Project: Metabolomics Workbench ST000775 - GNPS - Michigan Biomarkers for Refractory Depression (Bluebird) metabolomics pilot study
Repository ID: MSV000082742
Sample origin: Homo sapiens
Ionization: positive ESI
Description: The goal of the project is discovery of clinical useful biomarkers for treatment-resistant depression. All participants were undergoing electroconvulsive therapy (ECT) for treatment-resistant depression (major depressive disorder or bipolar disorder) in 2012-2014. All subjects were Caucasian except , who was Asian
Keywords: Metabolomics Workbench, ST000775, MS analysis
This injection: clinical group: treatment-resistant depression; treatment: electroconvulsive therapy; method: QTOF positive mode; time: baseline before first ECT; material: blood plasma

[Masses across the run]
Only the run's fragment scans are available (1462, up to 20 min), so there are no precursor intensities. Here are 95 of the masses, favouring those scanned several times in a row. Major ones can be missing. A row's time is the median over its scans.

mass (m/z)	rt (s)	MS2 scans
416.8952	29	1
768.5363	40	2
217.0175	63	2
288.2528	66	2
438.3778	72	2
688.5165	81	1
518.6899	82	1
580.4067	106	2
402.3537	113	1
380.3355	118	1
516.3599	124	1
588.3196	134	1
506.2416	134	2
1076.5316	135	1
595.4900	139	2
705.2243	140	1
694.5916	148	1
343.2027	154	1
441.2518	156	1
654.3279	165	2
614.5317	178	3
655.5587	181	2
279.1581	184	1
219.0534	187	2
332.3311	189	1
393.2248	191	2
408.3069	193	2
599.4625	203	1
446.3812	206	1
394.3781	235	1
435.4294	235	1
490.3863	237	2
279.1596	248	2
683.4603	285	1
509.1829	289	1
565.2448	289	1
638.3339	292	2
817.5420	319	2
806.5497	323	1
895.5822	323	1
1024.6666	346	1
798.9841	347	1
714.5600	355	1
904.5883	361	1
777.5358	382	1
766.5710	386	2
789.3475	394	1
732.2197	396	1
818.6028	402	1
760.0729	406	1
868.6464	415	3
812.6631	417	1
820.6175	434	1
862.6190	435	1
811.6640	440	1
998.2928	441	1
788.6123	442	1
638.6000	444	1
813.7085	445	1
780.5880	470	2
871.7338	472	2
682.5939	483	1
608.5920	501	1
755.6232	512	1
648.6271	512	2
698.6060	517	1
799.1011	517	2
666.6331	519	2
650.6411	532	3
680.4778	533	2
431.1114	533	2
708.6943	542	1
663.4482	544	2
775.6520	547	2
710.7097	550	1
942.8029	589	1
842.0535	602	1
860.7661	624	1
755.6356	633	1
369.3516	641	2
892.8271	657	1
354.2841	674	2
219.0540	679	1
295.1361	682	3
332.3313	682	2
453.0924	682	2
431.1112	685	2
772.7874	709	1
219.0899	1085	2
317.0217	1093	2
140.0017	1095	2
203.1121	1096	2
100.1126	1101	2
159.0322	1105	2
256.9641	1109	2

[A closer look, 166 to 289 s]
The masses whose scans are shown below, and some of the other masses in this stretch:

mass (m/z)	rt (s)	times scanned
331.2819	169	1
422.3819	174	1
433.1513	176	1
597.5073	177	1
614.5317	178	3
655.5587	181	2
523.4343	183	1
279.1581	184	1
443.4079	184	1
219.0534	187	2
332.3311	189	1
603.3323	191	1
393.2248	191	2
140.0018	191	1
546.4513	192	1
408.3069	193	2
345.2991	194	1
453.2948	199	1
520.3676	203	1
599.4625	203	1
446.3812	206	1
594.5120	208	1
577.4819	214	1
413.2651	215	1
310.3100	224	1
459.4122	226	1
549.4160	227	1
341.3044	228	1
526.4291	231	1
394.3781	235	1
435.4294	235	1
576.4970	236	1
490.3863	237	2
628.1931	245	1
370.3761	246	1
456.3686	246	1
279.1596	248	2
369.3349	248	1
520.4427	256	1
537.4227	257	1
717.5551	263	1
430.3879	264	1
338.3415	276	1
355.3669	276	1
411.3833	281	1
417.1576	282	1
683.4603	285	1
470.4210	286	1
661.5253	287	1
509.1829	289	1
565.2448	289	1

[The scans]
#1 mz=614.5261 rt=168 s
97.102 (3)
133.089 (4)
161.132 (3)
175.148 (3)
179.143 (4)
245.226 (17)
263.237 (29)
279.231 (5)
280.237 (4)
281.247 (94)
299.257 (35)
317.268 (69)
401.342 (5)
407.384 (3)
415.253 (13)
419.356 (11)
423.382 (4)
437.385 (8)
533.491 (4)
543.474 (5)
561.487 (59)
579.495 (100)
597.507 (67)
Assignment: C36H72NO6+; most likely C36H68O6 as [M+NH4]+. No structure assigned. Estimated probability 0.88.
Fragment ions:
245.226 C18H29+
263.237 C18H31O+
279.231 C18H31O2+
281.247 C18H33O2+
299.257 C18H35O3+
317.268 C18H37O4+
423.382 C27H51O3+ (C9H21NO3 lost)
561.487 C36H65O4+ (2 H2O + NH3 lost)
579.495 C36H67O5+ (H2O + NH3 lost)
597.507 C36H69O6+ (NH3 lost)

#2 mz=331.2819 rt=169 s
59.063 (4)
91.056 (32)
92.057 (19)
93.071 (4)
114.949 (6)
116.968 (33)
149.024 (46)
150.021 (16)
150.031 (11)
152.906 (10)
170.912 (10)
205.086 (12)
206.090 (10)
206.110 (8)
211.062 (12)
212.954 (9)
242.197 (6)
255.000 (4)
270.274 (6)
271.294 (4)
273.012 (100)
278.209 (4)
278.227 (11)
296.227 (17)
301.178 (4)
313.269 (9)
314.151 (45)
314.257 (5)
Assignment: Ion formula C19H39O4+; adduct and structure open. Much of the strong signal is not assigned to this ion.

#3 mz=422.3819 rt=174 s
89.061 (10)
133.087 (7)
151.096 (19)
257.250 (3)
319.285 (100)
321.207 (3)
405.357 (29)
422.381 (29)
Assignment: C23H52NO5+; most likely C23H48O5 as [M+NH4]+. No structure assigned. Estimated probability 0.97. Likely class: Organooxygen compounds.
Fragment ions:
151.096 C6H15O4+
319.285 C18H39O4+ (C5H13NO lost)
405.357 C23H49O5+ (NH3 lost)
422.381 C23H52NO5+ (precursor)

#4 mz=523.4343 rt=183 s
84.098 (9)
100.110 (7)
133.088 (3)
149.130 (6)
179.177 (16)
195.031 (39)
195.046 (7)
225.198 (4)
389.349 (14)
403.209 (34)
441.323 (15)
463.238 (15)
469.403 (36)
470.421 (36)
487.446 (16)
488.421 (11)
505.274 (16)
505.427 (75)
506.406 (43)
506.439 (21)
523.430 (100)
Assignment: Mass differences fit H2O to 505.427, 3 H2O to 469.403. Formula candidates: C31H56N4NaO+ 0.09.

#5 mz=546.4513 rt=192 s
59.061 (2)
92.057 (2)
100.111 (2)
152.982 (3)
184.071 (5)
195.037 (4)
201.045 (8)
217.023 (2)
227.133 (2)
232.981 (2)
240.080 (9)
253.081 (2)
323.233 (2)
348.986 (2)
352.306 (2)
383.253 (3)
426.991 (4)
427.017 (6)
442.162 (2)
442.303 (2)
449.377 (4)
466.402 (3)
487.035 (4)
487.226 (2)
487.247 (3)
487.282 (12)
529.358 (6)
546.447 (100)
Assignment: Fragments with one fitting formula: 100.111 C6H14N+, 59.061 C2H7N2+.

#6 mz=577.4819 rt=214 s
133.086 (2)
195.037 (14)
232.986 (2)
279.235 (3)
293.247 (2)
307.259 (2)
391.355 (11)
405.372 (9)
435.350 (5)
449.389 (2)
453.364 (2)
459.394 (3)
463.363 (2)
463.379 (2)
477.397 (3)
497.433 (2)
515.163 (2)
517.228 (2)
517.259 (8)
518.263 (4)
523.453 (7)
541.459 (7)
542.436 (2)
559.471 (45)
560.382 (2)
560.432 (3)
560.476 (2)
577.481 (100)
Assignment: Formula C36H64O5 ([M+H]+), rings plus double bonds: 5. No structure assigned.
Fragment ions:
279.235 C18H31O2+
293.247 C19H33O2+
391.355 C26H47O2+ (C10H18O3 lost)
405.372 C27H49O2+ (C9H16O3 lost)
435.350 C27H47O4+ (C9H18O lost)
477.397 C30H53O4+ (C6H12O lost)
497.433 C34H57O2+
523.453 C36H59O2+ (3 H2O lost)
541.459 C36H61O3+ (2 H2O lost)
559.471 C36H63O4+ (H2O lost)
577.481 C36H65O5+ (precursor)

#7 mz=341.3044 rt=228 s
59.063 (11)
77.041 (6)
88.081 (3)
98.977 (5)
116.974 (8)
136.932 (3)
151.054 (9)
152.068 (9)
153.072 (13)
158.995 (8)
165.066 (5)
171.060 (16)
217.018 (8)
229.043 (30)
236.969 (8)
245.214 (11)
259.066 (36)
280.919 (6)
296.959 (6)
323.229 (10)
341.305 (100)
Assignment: Ion formula probably C21H41O3+. Another ion of the same compound would help confirm this.

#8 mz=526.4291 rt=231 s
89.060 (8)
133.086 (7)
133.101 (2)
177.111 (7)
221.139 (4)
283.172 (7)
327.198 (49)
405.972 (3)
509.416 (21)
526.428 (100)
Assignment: Ion formula probably C27H60NO8+. This spectrum alone may not be enough to confirm it.

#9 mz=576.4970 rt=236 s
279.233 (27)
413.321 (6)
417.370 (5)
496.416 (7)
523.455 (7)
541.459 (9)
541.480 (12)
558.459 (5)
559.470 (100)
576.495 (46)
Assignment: C36H66NO4+; most likely C36H62O4 as [M+NH4]+. No structure assigned. Estimated probability 0.93.
Fragment ions:
279.233 C18H31O2+
496.416 C33H54NO2+
523.455 C36H59O2+ (2 H2O + NH3 lost)
541.459 C36H61O3+ (H2O + NH3 lost)
559.470 C36H63O4+ (NH3 lost)
576.495 C36H66NO4+ (precursor)

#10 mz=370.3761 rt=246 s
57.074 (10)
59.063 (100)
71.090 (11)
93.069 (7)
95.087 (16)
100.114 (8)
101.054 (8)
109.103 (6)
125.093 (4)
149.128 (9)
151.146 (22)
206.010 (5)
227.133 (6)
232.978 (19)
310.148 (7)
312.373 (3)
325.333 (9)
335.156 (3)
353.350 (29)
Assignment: Fragments with one fitting formula: 149.128 C6H17N2O2+, 109.103 C8H13+, 95.087 C7H11+.

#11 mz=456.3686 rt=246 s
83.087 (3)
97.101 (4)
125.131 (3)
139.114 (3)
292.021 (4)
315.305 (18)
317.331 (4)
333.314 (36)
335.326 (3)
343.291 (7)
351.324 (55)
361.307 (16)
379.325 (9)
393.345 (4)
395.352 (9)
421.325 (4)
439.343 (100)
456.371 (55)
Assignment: Ion formula probably C26H50NO5+. This spectrum alone may not be enough to confirm it. Estimated probability 0.51.
Fragment ions:
315.305 C23H39+
333.314 C23H41O+ (C3H9NO4 lost)
379.325 C24H43O3+ (C2H7NO2 lost)
395.352 C25H47O3+ (CH3NO2 lost)
439.343 C26H47O5+ (NH3 lost)
456.371 C26H50NO5+ (precursor)

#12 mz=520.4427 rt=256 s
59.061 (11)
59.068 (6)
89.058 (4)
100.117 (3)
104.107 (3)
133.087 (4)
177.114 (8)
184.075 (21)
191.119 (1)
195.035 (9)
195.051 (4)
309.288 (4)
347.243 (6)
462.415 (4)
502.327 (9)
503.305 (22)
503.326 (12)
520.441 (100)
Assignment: Fragments with one fitting formula: 104.107 C5H14NO+, 59.061 C2H7N2+.

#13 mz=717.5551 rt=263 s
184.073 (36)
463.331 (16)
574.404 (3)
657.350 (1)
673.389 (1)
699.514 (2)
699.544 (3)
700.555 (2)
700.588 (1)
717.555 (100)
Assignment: C39H78N2O7P+; most likely C39H77N2O7P as [M+H]+. No structure assigned. A better scan would help confirm this. Estimated probability 0.82.
Fragment ions:
184.073 C5H15NO4P+
463.331 C23H48N2O5P+
699.544 C39H76N2O6P+ (H2O lost)
717.555 C39H78N2O7P+ (precursor)

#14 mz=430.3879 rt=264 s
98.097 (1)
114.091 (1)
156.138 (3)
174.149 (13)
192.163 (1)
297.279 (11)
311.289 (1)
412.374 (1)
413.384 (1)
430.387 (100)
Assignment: C25H52NO4+; most likely C25H51NO4 as [M+H]+. No structure assigned. Estimated probability 0.98. Likely class: Fatty Acyls.
Ranked candidates for C25H51NO4 [M+H]+:
CCCCCCCCCCCCCCCC(=O)OC(C)CN(CC(C)O)CC(C)O (in silico), p=0.17
other, p=0.83
Fragment ions:
98.097 C6H12N+
114.091 C6H12NO+
156.138 C9H18NO+
174.149 C9H20NO2+
297.279 C19H37O2+ (C6H15NO2 lost)
430.387 C25H52NO4+ (precursor)

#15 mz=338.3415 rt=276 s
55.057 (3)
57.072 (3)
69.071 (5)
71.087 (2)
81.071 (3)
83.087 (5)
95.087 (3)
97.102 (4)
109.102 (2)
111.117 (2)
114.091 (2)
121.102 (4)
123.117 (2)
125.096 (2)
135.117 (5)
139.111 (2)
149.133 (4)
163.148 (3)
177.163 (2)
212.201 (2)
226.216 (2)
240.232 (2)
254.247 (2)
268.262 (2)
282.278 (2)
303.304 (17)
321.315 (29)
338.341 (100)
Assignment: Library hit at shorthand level: FA 22:1 amide | C22H43NO | [M+H]+. Compound class: fatty acid amide.
Fragment ions:
81.071 C6H9+
83.087 C6H11+
95.087 C7H11+
97.102 C7H13+
109.102 C8H13+
111.117 C8H15+
114.091 C6H12NO+
121.102 C9H13+
123.117 C9H15+
125.096 C8H13O+
135.117 C10H15+
139.111 C9H15O+ (C13H29N lost)
149.133 C11H17+
163.148 C12H19+
177.163 C13H21+
212.201 C13H26NO+ (C9H18 lost)
226.216 C14H28NO+ (C8H16 lost)
240.232 C15H30NO+ (C7H14 lost)
254.247 C16H32NO+ (C6H12 lost)
303.304 C22H39+ (H2O + NH3 lost)
321.315 C22H41O+ (NH3 lost)
338.341 C22H44NO+ (precursor)

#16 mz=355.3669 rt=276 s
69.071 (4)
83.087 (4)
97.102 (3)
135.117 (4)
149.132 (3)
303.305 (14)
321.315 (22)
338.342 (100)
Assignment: Elutes with scan 15, and the two masses fit one molecule, C22H43NO, as [M+H]+ there and [M+NH4]+ here. So this ion is probably C22H47N2O+.
Fragment ions:
338.342 C22H44NO+ (NH3 lost)

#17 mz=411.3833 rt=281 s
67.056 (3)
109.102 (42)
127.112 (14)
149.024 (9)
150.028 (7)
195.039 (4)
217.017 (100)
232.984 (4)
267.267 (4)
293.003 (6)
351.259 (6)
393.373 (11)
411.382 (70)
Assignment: Ion formula probably C26H51O3+.

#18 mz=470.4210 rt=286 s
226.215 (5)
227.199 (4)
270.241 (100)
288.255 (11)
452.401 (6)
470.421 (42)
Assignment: C28H56NO4+; most likely C28H55NO4 as [M+H]+. No structure assigned. Estimated probability 0.98. Likely class: Fatty Acyls.
Ranked candidates for C28H55NO4 [M+H]+:
2-[dodecanoyl(2-hydroxyethyl)amino]ethyl dodecanoate, CCCCCCCCCCCC(=O)OCCN(CCO)C(=O)CCCCCCCCCCC, p=0.43
2-(2-dodecanoyloxyethylamino)ethyl dodecanoate, CCCCCCCCCCCC(=O)OCCNCCOC(=O)CCCCCCCCCCC, p=0.08
other, p=0.49
Fragment ions:
270.241 C16H32NO2+
288.255 C16H34NO3+ (C12H22O lost)
470.421 C28H56NO4+ (precursor)

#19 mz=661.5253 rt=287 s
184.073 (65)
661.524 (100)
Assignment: C36H74N2O6P+; most likely C36H73N2O6P as [M+H]+. No structure assigned. Estimated probability 0.99. Likely class: Sphingolipids.
Fragment ions:
184.073 C5H15NO4P+
661.524 C36H74N2O6P+ (precursor)

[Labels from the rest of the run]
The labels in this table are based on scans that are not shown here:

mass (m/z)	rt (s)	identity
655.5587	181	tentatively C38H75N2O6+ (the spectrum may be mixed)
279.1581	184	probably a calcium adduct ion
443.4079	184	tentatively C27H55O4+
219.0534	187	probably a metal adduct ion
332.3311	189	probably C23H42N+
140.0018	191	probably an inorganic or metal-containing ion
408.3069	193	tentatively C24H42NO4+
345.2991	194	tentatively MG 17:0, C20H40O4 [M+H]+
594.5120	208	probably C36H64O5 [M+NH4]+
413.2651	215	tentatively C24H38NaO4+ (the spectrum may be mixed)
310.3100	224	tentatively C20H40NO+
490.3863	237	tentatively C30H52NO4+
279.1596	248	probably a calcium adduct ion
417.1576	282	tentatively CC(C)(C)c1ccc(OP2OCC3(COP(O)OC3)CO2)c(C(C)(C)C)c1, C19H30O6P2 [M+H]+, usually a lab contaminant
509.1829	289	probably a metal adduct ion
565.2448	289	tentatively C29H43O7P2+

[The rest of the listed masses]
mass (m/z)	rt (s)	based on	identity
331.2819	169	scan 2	probably C19H39O4+ (the spectrum may be mixed)
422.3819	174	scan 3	probably C23H48O5 [M+NH4]+
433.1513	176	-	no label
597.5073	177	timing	probably [M+H]+ of the molecule that gives 614.5317 (C36H68O6)
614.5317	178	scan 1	probably C36H68O6 [M+NH4]+
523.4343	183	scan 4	no label
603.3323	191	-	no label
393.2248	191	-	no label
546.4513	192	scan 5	no label
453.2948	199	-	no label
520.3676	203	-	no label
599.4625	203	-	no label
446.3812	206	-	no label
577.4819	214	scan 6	probably C36H64O5 [M+H]+
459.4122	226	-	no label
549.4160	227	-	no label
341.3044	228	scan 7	tentatively C21H41O3+
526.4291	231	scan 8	tentatively C27H60NO8+
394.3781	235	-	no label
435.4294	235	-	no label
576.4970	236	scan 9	probably C36H62O4 [M+NH4]+
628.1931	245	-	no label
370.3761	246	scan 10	no label
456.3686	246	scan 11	tentatively C26H50NO5+
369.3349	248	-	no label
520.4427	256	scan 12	no label
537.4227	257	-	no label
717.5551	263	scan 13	probably C39H77N2O7P [M+H]+
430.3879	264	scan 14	probably C25H51NO4 [M+H]+
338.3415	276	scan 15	putatively FA 22:1 amide, C22H43NO [M+H]+, usually a lab contaminant
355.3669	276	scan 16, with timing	probably [M+NH4]+ of the molecule that gives 338.3415 (putatively FA 22:1 amide), usually a lab contaminant
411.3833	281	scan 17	tentatively C26H51O3+
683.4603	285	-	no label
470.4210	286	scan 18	probably C28H55NO4 [M+H]+
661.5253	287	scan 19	probably C36H73N2O6P [M+H]+

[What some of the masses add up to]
- At 178 s, 2 masses probably come from one molecule, C36H68O6: 614.5317 [M+NH4]+ and 597.5073 [M+H]+.
- At 276 s, 2 masses probably come from one molecule, putatively FA 22:1 amide (C22H43NO), usually a lab contaminant: 338.3415 [M+H]+ and 355.3669 [M+NH4]+.